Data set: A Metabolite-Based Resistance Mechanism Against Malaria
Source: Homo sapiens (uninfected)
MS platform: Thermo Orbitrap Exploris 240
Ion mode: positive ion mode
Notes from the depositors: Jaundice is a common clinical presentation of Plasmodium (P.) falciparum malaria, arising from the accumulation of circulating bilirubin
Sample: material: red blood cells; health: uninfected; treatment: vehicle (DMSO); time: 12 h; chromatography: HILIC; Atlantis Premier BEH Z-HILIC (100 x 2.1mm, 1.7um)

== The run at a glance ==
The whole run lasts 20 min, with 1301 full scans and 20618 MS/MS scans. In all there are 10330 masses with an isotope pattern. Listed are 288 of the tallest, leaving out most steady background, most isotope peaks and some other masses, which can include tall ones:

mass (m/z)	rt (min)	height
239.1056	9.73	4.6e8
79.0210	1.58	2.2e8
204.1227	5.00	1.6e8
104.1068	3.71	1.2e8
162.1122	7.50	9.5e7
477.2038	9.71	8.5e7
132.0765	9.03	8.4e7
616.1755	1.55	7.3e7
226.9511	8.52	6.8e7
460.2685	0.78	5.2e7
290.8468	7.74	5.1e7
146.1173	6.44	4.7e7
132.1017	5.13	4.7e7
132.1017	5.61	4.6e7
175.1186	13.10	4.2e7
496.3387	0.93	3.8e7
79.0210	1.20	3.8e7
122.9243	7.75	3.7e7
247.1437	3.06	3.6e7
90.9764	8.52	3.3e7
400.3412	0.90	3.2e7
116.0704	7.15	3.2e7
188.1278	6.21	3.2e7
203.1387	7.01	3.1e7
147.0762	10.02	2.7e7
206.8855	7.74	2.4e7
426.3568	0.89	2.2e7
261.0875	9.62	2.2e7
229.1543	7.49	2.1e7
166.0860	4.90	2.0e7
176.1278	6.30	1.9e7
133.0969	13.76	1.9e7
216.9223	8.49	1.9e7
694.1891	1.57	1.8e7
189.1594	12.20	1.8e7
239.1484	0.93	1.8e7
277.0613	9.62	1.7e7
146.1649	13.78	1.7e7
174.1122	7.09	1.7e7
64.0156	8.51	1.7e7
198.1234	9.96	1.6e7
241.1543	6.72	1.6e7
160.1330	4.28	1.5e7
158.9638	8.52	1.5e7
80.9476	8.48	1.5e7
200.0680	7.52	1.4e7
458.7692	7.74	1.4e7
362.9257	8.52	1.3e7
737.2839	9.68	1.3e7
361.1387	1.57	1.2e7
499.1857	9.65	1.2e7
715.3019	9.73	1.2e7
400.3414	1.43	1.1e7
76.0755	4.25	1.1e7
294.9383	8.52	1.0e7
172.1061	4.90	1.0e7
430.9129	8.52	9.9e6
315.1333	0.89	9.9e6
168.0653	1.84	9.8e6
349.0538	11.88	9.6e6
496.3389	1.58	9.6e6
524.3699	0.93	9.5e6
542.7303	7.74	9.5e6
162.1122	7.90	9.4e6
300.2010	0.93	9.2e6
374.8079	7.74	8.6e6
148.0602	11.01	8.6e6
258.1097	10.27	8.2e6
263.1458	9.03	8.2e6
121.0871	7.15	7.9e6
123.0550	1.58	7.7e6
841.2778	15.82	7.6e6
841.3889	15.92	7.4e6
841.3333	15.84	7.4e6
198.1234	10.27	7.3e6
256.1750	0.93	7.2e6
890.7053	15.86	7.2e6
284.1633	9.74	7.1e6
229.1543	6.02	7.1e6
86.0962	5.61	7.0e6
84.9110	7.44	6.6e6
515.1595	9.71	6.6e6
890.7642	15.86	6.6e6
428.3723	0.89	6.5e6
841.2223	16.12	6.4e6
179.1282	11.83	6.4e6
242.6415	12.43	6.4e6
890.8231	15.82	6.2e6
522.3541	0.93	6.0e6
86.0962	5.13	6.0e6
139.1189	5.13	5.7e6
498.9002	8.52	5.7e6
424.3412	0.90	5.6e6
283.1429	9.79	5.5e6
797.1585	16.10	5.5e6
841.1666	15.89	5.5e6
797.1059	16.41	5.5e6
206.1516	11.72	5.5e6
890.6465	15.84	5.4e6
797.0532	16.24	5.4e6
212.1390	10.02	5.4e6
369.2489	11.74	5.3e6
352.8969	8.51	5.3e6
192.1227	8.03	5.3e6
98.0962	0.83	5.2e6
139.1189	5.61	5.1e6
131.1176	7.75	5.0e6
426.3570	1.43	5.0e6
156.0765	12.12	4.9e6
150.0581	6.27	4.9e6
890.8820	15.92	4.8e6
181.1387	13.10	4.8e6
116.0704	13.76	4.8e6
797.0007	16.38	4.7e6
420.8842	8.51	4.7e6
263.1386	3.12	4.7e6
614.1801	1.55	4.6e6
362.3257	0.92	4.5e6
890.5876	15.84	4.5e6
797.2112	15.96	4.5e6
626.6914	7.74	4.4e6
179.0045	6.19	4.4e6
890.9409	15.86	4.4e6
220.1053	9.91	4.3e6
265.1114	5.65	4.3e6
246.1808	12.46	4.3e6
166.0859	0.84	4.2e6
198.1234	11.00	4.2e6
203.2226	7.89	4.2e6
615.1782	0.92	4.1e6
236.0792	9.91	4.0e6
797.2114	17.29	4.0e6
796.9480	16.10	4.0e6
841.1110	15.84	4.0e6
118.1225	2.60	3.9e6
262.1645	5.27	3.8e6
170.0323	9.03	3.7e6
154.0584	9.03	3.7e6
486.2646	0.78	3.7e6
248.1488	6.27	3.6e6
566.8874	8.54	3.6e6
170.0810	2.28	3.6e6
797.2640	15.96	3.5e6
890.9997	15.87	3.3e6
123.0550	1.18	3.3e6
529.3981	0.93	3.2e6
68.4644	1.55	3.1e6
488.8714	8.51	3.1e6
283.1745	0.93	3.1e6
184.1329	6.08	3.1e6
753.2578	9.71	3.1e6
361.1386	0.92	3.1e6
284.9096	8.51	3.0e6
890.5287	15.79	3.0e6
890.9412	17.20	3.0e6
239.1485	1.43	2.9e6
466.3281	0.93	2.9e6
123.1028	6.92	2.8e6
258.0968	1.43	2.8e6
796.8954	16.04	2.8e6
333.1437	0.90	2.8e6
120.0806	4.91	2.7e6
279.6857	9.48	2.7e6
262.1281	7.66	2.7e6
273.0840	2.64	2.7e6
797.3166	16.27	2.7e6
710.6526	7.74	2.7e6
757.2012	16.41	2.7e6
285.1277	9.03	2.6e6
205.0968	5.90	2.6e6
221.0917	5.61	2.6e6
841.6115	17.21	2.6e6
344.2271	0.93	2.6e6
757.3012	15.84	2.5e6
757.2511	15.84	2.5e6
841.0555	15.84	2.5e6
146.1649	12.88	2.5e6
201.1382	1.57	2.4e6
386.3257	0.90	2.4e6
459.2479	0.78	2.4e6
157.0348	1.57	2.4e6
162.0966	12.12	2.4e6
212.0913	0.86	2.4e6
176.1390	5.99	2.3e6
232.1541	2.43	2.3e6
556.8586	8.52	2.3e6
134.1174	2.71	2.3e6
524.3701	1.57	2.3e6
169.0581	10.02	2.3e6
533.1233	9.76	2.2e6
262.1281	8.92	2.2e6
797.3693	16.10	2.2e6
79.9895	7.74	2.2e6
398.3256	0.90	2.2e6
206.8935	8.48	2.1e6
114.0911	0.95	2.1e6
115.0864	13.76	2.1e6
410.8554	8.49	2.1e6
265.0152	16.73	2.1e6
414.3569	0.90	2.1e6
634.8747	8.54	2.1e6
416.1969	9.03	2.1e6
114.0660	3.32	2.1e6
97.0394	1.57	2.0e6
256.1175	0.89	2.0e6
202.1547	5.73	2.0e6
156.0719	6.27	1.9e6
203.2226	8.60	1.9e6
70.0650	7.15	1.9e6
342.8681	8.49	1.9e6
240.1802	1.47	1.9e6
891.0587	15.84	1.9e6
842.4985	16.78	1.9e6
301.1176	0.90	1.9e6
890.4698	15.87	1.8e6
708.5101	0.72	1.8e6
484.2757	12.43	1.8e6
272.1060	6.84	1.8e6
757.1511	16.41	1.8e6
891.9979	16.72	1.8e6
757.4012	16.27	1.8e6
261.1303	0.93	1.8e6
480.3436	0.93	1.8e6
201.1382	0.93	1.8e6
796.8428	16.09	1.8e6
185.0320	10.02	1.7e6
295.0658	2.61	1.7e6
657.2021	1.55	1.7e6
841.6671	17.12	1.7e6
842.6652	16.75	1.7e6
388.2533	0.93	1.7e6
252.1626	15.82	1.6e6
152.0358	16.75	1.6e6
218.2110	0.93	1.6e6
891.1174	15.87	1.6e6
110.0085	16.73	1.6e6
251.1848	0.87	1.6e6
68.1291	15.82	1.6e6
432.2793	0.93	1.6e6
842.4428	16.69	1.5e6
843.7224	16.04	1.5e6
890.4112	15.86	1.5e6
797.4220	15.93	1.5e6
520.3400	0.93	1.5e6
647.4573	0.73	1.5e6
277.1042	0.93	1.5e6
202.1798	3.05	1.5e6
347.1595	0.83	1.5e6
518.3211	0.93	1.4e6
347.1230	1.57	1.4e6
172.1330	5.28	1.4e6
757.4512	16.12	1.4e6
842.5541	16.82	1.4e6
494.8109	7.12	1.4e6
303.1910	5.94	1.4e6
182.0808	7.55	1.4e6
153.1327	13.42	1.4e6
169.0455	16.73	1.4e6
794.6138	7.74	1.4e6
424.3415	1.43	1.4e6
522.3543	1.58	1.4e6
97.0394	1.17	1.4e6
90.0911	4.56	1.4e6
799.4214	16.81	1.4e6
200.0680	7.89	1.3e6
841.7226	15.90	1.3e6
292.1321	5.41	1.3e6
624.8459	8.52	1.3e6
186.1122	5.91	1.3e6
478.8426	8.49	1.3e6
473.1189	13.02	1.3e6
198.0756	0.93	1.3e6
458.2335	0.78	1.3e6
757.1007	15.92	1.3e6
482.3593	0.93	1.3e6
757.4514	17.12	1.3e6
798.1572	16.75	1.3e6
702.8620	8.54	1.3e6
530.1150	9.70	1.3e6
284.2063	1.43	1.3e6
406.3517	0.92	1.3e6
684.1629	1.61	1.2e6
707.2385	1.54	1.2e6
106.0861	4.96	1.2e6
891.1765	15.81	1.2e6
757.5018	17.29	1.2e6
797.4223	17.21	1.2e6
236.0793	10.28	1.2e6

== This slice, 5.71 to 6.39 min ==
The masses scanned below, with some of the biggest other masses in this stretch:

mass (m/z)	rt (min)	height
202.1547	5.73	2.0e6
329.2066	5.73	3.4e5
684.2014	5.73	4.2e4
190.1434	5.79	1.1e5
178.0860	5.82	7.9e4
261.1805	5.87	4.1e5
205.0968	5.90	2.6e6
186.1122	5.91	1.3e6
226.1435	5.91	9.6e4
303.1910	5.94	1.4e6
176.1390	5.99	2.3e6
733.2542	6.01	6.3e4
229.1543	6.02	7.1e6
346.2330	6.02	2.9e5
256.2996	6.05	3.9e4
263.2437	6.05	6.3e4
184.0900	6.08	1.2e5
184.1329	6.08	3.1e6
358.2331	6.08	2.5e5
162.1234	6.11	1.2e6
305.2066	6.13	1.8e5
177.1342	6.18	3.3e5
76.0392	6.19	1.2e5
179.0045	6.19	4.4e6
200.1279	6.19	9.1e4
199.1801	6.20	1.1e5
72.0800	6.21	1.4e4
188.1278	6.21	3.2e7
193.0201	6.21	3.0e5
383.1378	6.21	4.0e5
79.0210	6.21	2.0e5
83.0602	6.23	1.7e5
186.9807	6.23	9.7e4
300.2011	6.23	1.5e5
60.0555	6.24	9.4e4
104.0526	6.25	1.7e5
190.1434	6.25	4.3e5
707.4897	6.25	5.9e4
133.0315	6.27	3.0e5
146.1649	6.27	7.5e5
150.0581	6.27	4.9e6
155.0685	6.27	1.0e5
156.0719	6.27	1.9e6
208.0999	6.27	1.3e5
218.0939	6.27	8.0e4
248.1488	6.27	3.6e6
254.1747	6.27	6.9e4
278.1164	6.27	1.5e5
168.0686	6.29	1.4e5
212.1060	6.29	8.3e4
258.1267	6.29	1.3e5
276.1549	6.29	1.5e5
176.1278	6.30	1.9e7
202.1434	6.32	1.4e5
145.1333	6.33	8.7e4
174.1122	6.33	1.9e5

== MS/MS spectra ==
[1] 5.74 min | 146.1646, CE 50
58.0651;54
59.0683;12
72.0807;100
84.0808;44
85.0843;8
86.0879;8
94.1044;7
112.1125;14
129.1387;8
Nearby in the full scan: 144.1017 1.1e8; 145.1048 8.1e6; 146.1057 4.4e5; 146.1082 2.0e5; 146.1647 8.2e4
[M+H]+, C7H19N3, NCCCCNCCCN, spermidine [level 2]. (Organonitrogen compounds).
Annotated peaks:
- 58.0651 C3H8N+ loss of C4H12N2
- 72.0807 C4H10N+ (piece *CCCCN)
- 129.1387 C7H17N2+ loss of NH3

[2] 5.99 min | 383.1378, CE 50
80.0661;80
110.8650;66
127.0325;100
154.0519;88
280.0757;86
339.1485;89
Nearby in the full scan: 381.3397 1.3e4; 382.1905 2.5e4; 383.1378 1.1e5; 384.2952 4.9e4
Tentative composition C16H23N4O5S+. A better scan would help confirm this.
Annotated peaks:
- 127.0325 C5H7N2S+
- 339.1485 C15H23N4O3S+ loss of CO2

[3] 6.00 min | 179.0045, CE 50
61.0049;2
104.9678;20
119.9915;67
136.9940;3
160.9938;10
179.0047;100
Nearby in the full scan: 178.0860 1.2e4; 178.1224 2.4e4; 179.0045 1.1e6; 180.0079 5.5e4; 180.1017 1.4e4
Likely inorganic or metal-containing ion. A better scan would help confirm this.

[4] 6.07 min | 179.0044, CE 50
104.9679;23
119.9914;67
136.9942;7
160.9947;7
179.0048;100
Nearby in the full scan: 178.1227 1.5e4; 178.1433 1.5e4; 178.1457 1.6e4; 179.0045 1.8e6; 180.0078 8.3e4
Likely inorganic or metal-containing ion. A better scan would help confirm this.

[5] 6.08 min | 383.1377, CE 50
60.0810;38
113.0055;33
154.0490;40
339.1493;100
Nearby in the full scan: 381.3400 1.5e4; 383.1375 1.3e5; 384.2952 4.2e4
Tentative composition C16H23N4O5S+. A better scan would help confirm this.
Annotated peaks:
- 60.0810 C3H10N+
- 113.0055 C5H5OS+
- 154.0490 C7H8NO3+

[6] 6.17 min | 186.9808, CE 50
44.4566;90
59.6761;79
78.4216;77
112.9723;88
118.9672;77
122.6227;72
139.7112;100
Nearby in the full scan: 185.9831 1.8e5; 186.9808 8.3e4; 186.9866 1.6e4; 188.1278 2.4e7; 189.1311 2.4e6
Likely inorganic or metal-containing ion. A better scan would help confirm this.

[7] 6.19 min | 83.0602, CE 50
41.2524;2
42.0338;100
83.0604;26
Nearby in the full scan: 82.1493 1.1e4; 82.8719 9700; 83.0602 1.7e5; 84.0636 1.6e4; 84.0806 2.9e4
Ion formula C4H7N2+; adduct and structure open. A better scan would help confirm this.
Annotated peaks:
- 42.0338 C2H4N+ loss of C2H3N
- 83.0604 C4H7N2+ precursor

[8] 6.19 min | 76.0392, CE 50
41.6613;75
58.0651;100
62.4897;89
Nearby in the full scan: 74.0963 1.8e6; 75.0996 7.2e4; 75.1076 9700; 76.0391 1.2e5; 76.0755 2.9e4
Ion formula C2H6NO2+; adduct and structure open. A better scan would help confirm this. Much of the strong signal is not assigned to this ion.

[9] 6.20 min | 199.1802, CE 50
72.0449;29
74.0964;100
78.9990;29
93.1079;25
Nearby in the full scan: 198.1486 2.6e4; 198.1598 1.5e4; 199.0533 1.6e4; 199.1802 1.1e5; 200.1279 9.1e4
Likely formula C11H22N2O ([M+H]+, ion C11H23N2O+). Likely class: Organic carbonic acids and derivatives.
Annotated peaks:
- 72.0449 C3H6NO+
- 74.0964 C4H12N+
Ranked candidates for C11H22N2O [M+H]+:
- 3-cyclohexyl-1,1-diethylurea, CCN(CC)C(=O)NC1CCCCC1: 0.10
- Cycluron, CN(C)C(=O)NC1CCCCCCC1: 0.04
- something else: 0.86

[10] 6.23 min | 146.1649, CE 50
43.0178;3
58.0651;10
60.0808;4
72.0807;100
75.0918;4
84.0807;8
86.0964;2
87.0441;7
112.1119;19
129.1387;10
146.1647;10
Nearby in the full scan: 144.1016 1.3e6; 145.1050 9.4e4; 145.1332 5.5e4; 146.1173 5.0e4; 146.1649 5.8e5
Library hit: spermidine; C7H19N3; [M+H]+; C(N)CCNCCCCN. Compound class: Organic nitrogen compounds > Organonitrogen compounds.
Annotated peaks:
- 58.0651 C3H8N+ loss of C4H12N2
- 72.0807 C4H10N+ (piece *CCCCN)
- 75.0918 C3H11N2+ loss of C4H9N
- 129.1387 C7H17N2+ loss of NH3
- 146.1647 C7H20N3+ precursor

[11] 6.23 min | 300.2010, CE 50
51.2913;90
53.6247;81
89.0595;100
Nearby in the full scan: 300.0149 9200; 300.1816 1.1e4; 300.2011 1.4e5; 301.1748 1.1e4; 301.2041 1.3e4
Tentative composition C12H30NO7+. A better scan would help confirm this. Much of the strong signal is not assigned to this ion.

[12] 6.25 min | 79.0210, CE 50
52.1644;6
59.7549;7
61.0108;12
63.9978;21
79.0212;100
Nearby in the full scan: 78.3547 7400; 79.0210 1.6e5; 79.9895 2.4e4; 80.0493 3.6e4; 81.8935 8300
[M+H]+ of C2H6OS: Dimethyl sulfoxide, C[S+](C)[O-].
Annotated peaks:
- 61.0108 C2H5S+ loss of H2O
- 79.0212 C2H7OS+ precursor
Ranked candidates for C2H6OS [M+H]+:
- Dimethyl sulfoxide, C[S+](C)[O-]: 0.90
- something else: 0.10

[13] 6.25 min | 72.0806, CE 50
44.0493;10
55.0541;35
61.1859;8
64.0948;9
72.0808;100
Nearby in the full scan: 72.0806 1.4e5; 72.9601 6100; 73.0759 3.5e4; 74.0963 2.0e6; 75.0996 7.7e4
Likely formula C4H9N ([M+H]+, ion C4H10N+).
Annotated peaks:
- 44.0493 C2H6N+ loss of C2H4
- 55.0541 C4H7+ loss of NH3
- 72.0808 C4H10N+ precursor
Ranked candidates for C4H9N [M+H]+:
- Pyrrolidine, C1CCNC1: 0.18
- N-methylprop-1-en-2-amine, C=C(C)NC: 0.04
- but-1-en-2-amine, C=C(N)CC: 0.03
- something else: 0.75

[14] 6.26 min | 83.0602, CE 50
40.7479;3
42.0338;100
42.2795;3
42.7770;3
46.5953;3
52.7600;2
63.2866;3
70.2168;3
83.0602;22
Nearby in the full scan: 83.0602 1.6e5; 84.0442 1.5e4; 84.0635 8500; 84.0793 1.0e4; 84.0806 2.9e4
Ion formula C4H7N2+; adduct and structure open. A better scan would help confirm this.
Annotated peaks:
- 42.0338 C2H4N+ loss of C2H3N
- 83.0602 C4H7N2+ precursor

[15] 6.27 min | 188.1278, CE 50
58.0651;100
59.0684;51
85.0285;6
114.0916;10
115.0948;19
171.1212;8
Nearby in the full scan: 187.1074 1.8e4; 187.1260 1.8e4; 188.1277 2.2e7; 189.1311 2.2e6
Ion formula C9H18NO3+; adduct and structure open.
Annotated peaks:
- 58.0651 C3H8N+
- 85.0285 C4H5O2+
- 114.0916 C6H12NO+ loss of C3H6O2

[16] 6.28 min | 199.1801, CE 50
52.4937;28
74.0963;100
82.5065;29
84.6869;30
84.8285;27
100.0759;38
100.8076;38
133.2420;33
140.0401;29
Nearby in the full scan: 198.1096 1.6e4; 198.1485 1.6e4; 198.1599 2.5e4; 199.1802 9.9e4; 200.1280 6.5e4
Likely formula C11H22N2O ([M+H]+, ion C11H23N2O+). Much of the strong signal is not assigned to this ion.

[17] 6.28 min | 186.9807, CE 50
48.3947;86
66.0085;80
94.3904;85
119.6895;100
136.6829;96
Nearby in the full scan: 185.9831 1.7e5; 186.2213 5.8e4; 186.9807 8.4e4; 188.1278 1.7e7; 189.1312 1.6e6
Likely inorganic or metal-containing ion. A better scan would help confirm this.

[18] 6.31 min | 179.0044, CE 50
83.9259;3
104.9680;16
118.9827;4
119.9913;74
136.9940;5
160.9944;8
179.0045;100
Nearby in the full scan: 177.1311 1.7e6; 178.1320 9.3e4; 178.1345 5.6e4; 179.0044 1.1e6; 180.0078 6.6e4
Level 2: Arsenobetaine | C5H11AsO2 | [M+H]+ | C(=O)([O-])C[As+](C)(C)C

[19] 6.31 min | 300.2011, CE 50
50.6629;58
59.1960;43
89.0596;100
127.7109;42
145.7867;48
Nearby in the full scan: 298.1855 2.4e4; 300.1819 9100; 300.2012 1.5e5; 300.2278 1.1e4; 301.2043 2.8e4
Tentative composition C12H30NO7+. A better scan would help confirm this. Much of the strong signal is not assigned to this ion.

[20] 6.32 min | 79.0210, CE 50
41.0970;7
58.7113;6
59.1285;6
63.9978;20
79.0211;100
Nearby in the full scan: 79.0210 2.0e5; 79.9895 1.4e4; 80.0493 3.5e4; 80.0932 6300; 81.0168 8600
Likely Dimethyl sulfoxide, C[S+](C)[O-] (C2H6OS, [M+H]+). A better scan would help confirm this.
Ranked candidates for C2H6OS [M+H]+:
- Dimethyl sulfoxide, C[S+](C)[O-]: 0.84
- something else: 0.16

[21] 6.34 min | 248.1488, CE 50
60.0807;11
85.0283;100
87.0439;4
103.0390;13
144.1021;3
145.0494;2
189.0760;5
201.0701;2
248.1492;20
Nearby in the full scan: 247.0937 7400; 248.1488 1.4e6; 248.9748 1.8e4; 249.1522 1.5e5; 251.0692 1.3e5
CAR 4:0;O, C11H21NO5, [M+H]+ (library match).
Annotated peaks:
- 60.0807 C3H10N+
- 85.0283 C4H5O2+
- 103.0390 C4H7O3+
- 144.1021 C7H14NO2+
- 189.0760 C8H13O5+ loss of C3H9N
- 248.1492 C11H22NO5+ precursor

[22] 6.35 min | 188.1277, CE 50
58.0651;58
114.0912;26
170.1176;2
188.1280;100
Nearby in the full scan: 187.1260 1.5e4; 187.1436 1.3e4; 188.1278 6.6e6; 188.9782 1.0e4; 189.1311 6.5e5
Ion formula C9H18NO3+; adduct and structure open.
Annotated peaks:
- 58.0651 C3H8N+
- 114.0912 C6H12NO+ loss of C3H6O2
- 188.1280 C9H18NO3+ precursor

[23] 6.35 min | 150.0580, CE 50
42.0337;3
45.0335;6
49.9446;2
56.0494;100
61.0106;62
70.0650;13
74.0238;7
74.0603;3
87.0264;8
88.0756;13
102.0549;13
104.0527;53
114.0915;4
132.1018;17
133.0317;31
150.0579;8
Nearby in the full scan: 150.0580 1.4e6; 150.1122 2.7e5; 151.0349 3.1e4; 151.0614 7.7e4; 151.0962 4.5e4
Putatively Methionine (C5H11NO2S, [M+H]+): CSCCC(N)C(=O)O.
Annotated peaks:
- 56.0494 C3H6N+ loss of C2H6O2S
- 61.0106 C2H5S+ loss of C3H7NO2
- 74.0238 C2H4NO2+ loss of C3H8S
- 74.0603 C3H8NO+ loss of C2H4OS
- 87.0264 C4H7S+ loss of CH5NO2
- 102.0549 C4H8NO2+ loss of CH4S
- 104.0527 C4H10NS+ loss of CH2O2
- 133.0317 C5H9O2S+ loss of NH3
- 150.0579 C5H12NO2S+ precursor

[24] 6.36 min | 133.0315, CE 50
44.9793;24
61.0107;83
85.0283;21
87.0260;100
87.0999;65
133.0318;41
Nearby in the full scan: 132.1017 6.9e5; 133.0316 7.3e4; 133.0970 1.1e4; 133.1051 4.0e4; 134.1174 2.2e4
Elutes with scan 23, and together they fit one molecule, C5H11NO2S, as [M+H]+ there and [M+H-NH3]+ here. So this ion is probably C5H9O2S+.
Annotated peaks:
- 44.9793 CHS+ loss of C4H8O2
- 61.0107 C2H5S+ loss of C3H4O2
- 85.0283 C4H5O2+ loss of CH4S
- 87.0260 C4H7S+ loss of CH2O2
- 133.0318 C5H9O2S+ precursor

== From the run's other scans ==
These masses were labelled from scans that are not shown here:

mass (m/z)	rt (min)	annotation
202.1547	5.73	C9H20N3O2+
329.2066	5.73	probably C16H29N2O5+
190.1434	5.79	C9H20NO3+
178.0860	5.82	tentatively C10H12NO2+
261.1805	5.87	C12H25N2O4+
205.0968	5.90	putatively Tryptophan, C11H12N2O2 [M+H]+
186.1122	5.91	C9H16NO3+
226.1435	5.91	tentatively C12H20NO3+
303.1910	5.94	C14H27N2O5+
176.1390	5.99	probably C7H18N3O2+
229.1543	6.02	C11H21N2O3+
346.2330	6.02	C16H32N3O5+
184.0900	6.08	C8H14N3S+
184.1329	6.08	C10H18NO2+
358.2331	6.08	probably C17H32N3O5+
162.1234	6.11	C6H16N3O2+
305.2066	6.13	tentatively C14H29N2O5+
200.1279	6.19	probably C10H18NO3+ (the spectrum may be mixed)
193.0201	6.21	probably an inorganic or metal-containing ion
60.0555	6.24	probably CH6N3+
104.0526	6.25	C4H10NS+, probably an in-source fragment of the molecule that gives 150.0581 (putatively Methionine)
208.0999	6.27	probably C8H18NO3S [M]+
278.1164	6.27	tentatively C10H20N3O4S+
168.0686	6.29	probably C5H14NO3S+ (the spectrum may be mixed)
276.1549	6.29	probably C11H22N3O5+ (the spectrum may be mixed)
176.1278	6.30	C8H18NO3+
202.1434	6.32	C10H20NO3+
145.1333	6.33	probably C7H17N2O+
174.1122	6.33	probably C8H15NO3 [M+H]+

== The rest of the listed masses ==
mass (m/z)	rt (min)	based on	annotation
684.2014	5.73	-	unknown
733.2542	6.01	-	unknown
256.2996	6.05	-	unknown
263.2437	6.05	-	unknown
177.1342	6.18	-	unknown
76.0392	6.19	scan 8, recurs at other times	probably C2H6NO2+ (the spectrum may be mixed) (perhaps background, or a peak's tail)
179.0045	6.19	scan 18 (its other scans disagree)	putatively Arsenobetaine, C5H11AsO2 [M+H]+
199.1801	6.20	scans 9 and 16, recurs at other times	probably C11H22N2O [M+H]+ (perhaps background, or a peak's tail)
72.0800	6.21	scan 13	probably C4H9N [M+H]+
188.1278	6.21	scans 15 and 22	C9H18NO3+
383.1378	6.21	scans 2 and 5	tentatively C16H23N4O5S+
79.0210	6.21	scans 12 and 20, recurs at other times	Dimethyl sulfoxide, C2H6OS [M+H]+, usually a lab contaminant (perhaps background, or a peak's tail)
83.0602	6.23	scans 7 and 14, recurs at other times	probably C4H7N2+ (perhaps background, or a peak's tail)
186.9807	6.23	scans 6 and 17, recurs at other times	probably an inorganic or metal-containing ion (perhaps background, or a peak's tail)
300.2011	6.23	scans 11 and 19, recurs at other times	tentatively C12H30NO7+ (the spectrum may be mixed) (perhaps background, or a peak's tail)
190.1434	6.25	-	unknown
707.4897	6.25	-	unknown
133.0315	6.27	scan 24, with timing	probably [M+H-NH3]+ of the molecule that gives 150.0581 (putatively Methionine)
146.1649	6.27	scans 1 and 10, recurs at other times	putatively spermidine, C7H19N3 [M+H]+ (perhaps background, or a peak's tail)
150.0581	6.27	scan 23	putatively Methionine, C5H11NO2S [M+H]+
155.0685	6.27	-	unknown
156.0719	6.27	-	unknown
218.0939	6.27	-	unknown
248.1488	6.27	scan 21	putatively CAR 4:0;O, C11H21NO5 [M+H]+
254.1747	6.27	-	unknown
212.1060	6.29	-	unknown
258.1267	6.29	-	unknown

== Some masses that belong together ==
- At 6.27 min, 3 masses probably come from one molecule, putatively Methionine (C5H11NO2S): 150.0581 [M+H]+, 133.0315 [M+H-NH3]+ and 104.0526 fragment.